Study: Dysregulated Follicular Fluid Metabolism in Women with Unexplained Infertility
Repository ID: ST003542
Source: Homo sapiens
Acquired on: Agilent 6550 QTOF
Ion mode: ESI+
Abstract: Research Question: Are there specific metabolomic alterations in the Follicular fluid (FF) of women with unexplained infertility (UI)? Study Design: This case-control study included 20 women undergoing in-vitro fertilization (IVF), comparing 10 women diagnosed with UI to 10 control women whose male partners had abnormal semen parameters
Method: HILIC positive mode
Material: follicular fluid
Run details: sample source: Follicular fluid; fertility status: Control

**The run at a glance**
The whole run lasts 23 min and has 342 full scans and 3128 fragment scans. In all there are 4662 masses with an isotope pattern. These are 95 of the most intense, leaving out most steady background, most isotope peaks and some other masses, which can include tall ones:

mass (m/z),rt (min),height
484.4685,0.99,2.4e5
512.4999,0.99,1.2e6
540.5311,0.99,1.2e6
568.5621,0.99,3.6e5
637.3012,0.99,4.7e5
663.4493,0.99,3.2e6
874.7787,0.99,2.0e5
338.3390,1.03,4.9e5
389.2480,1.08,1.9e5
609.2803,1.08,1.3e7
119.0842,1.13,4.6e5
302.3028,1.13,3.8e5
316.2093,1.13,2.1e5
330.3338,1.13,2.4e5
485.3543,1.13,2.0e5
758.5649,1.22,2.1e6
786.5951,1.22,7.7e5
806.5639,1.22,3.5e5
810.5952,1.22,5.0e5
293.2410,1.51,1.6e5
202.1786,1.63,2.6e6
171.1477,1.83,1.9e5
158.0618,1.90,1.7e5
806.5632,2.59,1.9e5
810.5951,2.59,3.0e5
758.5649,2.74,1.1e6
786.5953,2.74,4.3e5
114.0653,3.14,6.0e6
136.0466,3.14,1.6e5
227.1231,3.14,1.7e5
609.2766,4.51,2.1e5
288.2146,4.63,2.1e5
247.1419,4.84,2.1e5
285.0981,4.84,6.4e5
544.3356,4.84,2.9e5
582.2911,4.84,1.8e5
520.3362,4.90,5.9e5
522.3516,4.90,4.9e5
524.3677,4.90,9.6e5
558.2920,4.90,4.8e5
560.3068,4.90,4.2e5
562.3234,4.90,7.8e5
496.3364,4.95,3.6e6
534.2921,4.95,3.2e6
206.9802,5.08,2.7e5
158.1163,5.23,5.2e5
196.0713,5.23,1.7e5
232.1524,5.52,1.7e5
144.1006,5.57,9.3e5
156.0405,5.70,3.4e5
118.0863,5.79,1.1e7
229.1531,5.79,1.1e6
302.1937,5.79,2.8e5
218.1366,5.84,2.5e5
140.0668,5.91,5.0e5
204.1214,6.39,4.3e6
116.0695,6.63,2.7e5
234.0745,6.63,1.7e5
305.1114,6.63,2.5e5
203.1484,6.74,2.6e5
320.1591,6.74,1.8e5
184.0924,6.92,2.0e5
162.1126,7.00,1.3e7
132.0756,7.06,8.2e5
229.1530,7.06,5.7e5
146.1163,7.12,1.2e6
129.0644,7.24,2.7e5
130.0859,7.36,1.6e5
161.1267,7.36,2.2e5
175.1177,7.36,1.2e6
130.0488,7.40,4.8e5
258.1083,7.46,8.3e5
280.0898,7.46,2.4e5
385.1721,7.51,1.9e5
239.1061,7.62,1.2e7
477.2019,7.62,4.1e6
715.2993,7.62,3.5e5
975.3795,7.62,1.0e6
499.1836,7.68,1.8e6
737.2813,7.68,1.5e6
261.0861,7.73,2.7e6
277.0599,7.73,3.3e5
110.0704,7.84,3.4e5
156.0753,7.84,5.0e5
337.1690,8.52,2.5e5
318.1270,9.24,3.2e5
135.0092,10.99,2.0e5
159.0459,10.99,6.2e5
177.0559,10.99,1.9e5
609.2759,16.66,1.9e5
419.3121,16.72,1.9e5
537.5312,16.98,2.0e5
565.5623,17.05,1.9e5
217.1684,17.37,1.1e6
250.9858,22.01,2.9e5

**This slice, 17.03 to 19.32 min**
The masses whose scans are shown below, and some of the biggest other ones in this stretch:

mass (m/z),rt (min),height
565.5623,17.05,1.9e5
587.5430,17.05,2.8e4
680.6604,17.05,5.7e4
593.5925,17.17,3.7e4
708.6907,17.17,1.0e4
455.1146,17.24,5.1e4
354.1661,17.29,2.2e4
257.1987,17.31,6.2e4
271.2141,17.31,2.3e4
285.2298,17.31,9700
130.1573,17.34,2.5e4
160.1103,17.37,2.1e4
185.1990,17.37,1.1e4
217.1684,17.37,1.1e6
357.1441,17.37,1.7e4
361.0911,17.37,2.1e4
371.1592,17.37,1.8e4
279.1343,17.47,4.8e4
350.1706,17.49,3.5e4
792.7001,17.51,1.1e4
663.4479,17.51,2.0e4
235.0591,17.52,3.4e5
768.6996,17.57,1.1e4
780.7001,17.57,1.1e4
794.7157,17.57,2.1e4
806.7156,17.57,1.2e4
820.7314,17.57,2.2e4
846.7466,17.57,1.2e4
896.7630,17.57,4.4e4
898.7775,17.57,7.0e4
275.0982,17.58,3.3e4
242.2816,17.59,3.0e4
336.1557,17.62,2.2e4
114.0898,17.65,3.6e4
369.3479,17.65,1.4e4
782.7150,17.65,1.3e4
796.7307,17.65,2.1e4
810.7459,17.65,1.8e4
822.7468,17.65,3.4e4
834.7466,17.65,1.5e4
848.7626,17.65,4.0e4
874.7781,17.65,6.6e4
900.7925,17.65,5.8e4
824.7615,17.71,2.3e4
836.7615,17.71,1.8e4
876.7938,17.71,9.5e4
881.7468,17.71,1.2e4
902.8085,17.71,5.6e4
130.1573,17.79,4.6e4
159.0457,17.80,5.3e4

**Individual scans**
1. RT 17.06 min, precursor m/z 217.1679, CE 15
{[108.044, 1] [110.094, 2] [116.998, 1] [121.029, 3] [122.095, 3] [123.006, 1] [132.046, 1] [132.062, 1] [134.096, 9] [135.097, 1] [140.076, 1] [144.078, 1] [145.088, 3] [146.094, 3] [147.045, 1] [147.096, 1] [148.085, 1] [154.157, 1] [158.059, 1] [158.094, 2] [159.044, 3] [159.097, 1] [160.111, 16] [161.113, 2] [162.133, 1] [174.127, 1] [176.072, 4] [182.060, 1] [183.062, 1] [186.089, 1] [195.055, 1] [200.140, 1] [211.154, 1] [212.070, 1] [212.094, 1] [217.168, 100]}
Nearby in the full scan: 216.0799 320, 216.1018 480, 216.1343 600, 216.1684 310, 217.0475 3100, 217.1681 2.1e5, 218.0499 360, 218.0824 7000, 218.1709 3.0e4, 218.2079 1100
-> Ion formula probably C14H21N2+. The call may need more than this one scan. Confidence 0.73.
Assigned peaks: 217.168: precursor | 160.111: C11H14N+ loss of C3H7N | 145.088: C10H11N+• | 134.096: C9H12N+ loss of C5H9N | 122.095: C8H12N+ loss of C6H9N

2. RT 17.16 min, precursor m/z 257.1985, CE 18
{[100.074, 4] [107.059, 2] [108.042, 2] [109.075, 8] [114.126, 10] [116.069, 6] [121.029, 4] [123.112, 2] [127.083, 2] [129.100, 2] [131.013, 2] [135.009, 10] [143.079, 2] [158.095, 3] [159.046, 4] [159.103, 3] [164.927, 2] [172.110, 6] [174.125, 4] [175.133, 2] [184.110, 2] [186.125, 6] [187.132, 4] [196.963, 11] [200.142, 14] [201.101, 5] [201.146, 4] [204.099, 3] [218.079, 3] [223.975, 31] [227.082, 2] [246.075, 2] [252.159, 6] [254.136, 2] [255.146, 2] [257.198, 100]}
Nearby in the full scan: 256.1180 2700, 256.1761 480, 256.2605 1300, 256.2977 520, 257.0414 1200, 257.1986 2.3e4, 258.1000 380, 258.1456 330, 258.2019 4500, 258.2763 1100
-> Low-mass fragments fit 172.110 C12H14N+, 158.095 C11H12N+, 114.126 C7H16N+, 109.075 C6H9N2+, 107.059 C6H7N2+.

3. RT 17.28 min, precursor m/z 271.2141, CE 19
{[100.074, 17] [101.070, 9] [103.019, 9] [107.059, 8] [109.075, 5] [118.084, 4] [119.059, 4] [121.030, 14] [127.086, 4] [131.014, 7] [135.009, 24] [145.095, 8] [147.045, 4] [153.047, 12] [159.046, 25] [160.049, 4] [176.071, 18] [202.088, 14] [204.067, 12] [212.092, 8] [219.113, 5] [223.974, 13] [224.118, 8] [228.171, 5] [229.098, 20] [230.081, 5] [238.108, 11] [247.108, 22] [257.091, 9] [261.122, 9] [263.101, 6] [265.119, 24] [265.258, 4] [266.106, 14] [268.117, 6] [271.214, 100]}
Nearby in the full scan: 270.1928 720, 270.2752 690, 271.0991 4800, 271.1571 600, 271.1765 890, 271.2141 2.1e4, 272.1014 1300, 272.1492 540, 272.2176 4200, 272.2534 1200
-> Low-mass fragments fit 119.059 C7H7N2+, 109.075 C6H9N2+, 107.059 C6H7N2+.

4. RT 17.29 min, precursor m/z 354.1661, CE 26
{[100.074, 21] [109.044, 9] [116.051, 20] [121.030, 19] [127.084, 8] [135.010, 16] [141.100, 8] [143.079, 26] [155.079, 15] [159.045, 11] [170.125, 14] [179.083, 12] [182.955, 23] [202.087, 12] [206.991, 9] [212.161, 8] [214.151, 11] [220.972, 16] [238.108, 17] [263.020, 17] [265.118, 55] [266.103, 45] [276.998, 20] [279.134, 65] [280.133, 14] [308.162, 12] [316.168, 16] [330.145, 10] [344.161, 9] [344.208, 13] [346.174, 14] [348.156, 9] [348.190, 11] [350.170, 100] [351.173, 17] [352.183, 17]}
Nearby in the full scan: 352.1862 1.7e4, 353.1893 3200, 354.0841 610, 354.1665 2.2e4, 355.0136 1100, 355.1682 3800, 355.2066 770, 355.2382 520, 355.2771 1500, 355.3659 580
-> Mass differences fit C2H5NO2 to 279.134. Low-mass fragments fit 143.079 C6H11N2O2+.

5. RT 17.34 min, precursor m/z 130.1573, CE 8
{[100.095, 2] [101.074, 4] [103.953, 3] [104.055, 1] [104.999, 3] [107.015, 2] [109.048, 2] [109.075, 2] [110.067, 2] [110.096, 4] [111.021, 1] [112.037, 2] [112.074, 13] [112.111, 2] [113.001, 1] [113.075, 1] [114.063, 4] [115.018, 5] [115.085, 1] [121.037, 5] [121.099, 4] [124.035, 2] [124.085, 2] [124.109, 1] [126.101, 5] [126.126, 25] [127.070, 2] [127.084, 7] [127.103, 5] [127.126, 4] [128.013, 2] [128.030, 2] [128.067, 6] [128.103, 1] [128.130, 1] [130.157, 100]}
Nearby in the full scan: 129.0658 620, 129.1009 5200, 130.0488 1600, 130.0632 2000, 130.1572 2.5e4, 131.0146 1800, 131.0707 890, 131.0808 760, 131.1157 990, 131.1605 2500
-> No annotation.

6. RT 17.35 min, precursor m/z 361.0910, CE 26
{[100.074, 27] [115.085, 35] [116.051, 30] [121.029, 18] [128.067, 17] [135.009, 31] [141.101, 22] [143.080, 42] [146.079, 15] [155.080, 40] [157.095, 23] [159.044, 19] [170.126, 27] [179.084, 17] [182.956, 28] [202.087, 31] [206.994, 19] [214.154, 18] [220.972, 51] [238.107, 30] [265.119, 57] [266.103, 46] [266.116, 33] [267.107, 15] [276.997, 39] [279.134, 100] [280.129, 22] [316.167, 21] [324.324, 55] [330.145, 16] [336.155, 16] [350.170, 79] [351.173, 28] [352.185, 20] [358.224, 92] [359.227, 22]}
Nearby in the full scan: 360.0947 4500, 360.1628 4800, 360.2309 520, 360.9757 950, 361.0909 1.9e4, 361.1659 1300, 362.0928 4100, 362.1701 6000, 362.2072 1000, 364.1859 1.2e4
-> Low-mass fragments fit 146.079 C6H12NO3+, 143.080 C6H11N2O2+, 115.085 C5H11N2O+.

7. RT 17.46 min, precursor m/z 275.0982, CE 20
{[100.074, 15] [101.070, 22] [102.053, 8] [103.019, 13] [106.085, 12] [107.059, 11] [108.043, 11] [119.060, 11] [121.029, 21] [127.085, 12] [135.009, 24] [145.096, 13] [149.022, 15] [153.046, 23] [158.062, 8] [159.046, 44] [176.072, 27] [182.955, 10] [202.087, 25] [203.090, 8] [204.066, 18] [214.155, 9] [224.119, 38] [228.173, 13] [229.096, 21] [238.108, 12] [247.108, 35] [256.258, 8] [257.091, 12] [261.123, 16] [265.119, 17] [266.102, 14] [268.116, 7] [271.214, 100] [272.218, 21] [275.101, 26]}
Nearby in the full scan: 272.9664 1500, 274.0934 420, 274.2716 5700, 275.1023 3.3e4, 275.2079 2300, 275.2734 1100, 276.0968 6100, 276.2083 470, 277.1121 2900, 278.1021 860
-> Low-mass fragments fit 145.096 C6H13N2O2+, 119.060 C7H7N2+, 107.059 C6H7N2+, 106.085 C4H12NO2+, 101.070 C4H9N2O+.

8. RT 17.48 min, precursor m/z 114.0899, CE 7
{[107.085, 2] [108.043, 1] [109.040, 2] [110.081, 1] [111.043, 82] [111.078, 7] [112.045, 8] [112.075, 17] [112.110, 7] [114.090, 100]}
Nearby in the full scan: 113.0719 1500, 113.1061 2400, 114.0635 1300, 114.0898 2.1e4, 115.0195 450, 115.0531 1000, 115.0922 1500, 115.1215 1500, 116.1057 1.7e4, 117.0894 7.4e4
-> Ion formula probably C6H12NO+. Possibly formed in the source.

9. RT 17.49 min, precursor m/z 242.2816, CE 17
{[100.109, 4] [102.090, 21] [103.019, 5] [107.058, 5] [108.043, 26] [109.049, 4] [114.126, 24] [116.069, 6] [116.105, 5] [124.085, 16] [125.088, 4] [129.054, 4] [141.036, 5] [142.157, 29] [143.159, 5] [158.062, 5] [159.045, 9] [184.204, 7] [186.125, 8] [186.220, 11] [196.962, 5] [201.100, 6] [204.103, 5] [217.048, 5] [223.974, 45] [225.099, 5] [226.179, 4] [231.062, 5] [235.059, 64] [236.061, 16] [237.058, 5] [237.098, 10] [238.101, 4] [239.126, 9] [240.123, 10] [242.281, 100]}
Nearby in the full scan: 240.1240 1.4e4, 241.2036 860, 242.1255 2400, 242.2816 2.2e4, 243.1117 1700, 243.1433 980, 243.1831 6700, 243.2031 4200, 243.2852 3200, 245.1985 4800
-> Ion formula probably C16H36N+. Some main peaks are unassigned, so the spectrum may be mixed.

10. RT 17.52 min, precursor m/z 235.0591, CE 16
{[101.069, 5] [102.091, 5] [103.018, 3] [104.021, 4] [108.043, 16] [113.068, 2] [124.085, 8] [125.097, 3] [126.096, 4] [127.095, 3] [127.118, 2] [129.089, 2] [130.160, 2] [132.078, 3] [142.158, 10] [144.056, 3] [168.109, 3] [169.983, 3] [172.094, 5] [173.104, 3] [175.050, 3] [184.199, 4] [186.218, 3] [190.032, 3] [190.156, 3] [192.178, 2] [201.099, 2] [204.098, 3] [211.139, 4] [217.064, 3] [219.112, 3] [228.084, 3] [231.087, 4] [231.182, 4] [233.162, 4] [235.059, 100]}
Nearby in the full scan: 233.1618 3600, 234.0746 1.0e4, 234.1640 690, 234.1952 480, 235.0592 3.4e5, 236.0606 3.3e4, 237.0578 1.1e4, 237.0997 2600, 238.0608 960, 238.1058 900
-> Mass differences fit C5H8O4 to 103.018. Low-mass fragments fit 124.085 C6H10N3+.

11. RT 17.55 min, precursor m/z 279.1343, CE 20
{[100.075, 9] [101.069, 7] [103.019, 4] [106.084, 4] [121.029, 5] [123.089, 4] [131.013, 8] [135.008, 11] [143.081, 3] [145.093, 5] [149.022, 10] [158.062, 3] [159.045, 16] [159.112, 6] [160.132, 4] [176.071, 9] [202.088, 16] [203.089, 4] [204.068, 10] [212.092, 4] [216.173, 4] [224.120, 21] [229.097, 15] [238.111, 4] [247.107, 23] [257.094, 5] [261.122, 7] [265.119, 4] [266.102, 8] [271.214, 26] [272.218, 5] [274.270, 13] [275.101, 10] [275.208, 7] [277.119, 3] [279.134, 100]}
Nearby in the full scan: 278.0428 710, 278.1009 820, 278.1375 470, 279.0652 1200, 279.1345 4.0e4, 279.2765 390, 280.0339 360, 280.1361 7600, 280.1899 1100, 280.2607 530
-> Mass differences fit H2O to 261.122, CH4O to 247.107. Low-mass fragments fit 159.112 C7H15N2O2+, 101.069 C4H9N2O+.

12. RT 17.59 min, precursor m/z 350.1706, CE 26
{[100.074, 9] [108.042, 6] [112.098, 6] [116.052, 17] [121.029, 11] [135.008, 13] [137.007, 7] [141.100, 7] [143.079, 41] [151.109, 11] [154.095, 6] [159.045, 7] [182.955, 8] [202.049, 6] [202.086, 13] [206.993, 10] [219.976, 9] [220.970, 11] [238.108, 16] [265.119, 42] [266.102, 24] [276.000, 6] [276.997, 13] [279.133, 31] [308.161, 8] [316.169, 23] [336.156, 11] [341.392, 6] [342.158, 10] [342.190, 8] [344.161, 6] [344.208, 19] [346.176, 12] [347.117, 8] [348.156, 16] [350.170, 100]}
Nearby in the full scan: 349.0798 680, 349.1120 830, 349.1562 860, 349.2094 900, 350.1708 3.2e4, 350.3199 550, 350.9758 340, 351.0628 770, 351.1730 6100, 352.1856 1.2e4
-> Mass differences fit C2H2O to 308.161.

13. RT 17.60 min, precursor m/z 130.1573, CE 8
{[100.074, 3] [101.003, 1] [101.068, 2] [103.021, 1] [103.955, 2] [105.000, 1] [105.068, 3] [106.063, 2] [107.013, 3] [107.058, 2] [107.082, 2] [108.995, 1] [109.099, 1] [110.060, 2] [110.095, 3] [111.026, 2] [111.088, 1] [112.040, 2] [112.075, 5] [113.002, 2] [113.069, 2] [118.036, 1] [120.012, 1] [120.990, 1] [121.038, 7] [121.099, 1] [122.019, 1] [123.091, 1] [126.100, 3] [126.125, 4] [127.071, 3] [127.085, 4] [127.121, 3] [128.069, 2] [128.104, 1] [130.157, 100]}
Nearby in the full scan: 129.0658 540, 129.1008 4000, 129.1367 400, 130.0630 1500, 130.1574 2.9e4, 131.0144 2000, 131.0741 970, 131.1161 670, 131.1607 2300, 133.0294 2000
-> Ion formula probably C8H20N+. Possibly formed in the source.

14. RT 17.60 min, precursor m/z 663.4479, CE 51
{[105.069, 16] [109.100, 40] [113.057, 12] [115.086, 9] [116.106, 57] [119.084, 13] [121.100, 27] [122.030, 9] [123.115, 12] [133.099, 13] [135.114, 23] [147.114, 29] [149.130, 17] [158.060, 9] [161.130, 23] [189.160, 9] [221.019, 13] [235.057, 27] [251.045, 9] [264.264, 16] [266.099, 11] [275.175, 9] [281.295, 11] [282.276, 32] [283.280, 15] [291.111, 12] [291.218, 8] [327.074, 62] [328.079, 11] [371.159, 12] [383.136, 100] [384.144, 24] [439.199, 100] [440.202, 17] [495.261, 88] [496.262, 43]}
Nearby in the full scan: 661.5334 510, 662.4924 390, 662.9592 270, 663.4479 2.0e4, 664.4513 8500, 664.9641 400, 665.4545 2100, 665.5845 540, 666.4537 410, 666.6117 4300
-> Ion formula probably C42H64O4P+. Confidence 0.86.
Assigned peaks: 495.261: C30H40O4P+ loss of C12H24 | 439.199: C26H32O4P+ | 384.144: C22H25O4P+• | 383.136: C22H24O4P+ | 327.074: C18H16O4P+ | 291.111: C16H20O3P+ | 275.175: C14H28O3P+ | 251.045: C12H12O4P+ | 161.130: C12H17+ | 133.099: C10H13+ | 123.115: C9H15+ | 121.100: C9H13+ | 119.084: C9H11+ | 109.100: C8H13+ | 105.069: C8H9+
Possible structures for C42H63O4P [M+H]+ (probability): 20% Tris(2,4-di-tert-butylphenyl)phosphate, CC(C)(C)c1ccc(OP(=O)(Oc2ccc(C(C)(C)C)cc2C(C)(C)C)Oc2ccc(C(C)(C)C)cc2C(C)(C)C)c(C(C)(C)C)c1 | 80% none of these

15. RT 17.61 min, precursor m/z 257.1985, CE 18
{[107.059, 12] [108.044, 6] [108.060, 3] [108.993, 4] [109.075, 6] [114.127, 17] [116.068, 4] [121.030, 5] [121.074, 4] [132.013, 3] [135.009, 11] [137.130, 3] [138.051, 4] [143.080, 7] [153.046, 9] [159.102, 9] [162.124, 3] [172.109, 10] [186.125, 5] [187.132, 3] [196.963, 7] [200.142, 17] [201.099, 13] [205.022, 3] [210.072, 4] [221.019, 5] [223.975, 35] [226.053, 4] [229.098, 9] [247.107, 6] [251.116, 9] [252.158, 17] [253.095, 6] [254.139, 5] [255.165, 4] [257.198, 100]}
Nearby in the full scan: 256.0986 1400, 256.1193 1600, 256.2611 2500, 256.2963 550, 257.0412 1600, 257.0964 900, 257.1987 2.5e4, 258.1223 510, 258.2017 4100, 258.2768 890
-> Low-mass fragments fit 121.074 C7H9N2+, 114.127 C7H16N+, 109.075 C6H9N2+, 107.059 C6H7N2+.

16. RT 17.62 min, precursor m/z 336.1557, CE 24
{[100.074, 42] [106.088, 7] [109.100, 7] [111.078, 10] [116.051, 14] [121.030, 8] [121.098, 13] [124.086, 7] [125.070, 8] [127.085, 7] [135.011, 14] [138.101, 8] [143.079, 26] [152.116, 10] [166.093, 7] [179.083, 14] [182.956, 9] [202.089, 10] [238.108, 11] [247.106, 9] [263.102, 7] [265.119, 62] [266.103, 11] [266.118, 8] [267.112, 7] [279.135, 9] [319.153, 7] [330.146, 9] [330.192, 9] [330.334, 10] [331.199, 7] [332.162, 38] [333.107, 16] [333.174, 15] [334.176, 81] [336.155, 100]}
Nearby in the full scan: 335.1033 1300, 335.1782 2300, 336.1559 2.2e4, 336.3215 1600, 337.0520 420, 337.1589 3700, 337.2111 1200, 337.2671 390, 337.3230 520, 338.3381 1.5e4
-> Low-mass fragments fit 152.116 C8H14N3+, 138.101 C7H12N3+, 109.100 C8H13+.

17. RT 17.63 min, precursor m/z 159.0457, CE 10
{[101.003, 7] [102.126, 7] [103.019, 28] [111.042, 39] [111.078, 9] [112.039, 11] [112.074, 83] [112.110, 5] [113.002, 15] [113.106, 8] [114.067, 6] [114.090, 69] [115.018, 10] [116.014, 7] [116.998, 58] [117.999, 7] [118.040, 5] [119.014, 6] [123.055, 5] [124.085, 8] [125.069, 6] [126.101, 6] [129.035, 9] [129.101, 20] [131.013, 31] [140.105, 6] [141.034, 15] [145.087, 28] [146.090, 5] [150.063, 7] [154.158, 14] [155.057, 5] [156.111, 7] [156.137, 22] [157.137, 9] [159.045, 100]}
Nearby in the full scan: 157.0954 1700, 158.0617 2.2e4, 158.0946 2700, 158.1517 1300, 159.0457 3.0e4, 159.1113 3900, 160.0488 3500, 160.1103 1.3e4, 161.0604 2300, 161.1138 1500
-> Mass differences fit H2O to 141.034, C2H4 to 131.013, C3H6 to 116.998, CH4S to 111.042.

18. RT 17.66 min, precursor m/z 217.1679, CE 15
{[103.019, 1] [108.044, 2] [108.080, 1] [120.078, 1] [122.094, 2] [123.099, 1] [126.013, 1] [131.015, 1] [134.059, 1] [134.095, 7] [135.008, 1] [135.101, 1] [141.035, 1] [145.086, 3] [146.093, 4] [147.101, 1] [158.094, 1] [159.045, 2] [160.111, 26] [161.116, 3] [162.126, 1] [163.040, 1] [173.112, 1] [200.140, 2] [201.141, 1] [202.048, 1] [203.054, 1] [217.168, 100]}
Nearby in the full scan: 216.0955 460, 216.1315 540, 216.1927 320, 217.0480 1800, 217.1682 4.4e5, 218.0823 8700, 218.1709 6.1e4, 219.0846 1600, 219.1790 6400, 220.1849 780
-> Ion formula probably C14H21N2+. The call may need more than this one scan. Confidence 0.75.
Assigned peaks: 217.168: precursor | 162.126: C11H16N+ loss of C3H5N | 160.111: C11H14N+ loss of C3H7N | 158.094: C11H12N+ loss of C3H9N | 134.095: C9H12N+ loss of C5H9N

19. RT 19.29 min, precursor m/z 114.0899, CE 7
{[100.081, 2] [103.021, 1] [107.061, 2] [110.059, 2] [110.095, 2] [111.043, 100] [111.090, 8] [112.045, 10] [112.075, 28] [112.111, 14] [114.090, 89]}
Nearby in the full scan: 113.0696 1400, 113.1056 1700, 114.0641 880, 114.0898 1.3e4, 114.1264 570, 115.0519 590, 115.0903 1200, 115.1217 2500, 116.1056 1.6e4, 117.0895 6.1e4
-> Ion formula probably C6H12NO+. Possibly formed in the source.

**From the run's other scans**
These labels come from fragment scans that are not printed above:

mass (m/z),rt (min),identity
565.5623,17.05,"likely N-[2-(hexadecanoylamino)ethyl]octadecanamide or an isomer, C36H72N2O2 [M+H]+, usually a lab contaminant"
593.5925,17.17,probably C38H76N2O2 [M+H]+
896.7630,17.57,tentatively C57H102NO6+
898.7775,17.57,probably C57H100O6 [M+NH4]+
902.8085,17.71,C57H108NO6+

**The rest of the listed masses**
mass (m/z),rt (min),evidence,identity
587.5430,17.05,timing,"probably [M+Na]+ of the molecule that gives 565.5623 (likely N-[2-(hexadecanoylamino)ethyl]octadecanamide or an isomer), usually a lab contaminant"
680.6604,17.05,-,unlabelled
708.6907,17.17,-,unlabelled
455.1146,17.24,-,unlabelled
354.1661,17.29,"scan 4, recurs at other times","unlabelled (perhaps background, or a peak's tail)"
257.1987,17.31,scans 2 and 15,unlabelled
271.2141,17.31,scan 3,unlabelled
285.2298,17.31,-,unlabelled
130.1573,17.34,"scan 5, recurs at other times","unlabelled (perhaps background, or a peak's tail)"
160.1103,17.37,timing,probably an in-source fragment of the molecule that gives 217.1684 (tentatively C14H21N2+)
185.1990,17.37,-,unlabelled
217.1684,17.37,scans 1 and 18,tentatively C14H21N2+
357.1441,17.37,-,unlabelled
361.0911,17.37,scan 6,unlabelled
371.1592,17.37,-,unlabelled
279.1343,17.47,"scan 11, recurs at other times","unlabelled (perhaps background, or a peak's tail)"
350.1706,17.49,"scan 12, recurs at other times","unlabelled (perhaps background, or a peak's tail)"
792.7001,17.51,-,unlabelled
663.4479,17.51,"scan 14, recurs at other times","tentatively C42H64O4P+ (perhaps background, or a peak's tail)"
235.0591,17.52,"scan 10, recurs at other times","unlabelled (perhaps background, or a peak's tail)"
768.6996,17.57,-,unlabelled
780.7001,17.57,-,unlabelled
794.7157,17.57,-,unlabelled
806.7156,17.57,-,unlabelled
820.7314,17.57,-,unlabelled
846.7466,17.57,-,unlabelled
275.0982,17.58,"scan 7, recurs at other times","unlabelled (perhaps background, or a peak's tail)"
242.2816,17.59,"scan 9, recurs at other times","tentatively C16H36N+ (the spectrum may be mixed) (perhaps background, or a peak's tail)"
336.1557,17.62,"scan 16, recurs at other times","unlabelled (perhaps background, or a peak's tail)"
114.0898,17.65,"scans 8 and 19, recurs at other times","tentatively C6H12NO+ (perhaps background, or a peak's tail)"
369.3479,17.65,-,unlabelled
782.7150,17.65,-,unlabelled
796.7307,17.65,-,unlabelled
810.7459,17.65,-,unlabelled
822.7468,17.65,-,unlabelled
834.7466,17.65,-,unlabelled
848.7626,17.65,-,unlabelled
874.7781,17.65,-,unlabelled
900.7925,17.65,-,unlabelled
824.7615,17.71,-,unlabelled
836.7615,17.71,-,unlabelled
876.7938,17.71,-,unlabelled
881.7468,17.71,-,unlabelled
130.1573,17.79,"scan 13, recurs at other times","tentatively C8H20N+ (perhaps background, or a peak's tail)"
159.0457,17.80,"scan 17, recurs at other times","unlabelled (perhaps background, or a peak's tail)"

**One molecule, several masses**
- At 17.05 min, 2 masses probably come from one molecule, likely N-[2-(hexadecanoylamino)ethyl]octadecanamide or an isomer (C36H72N2O2), usually a lab contaminant: 565.5623 [M+H]+ and 587.5430 [M+Na]+.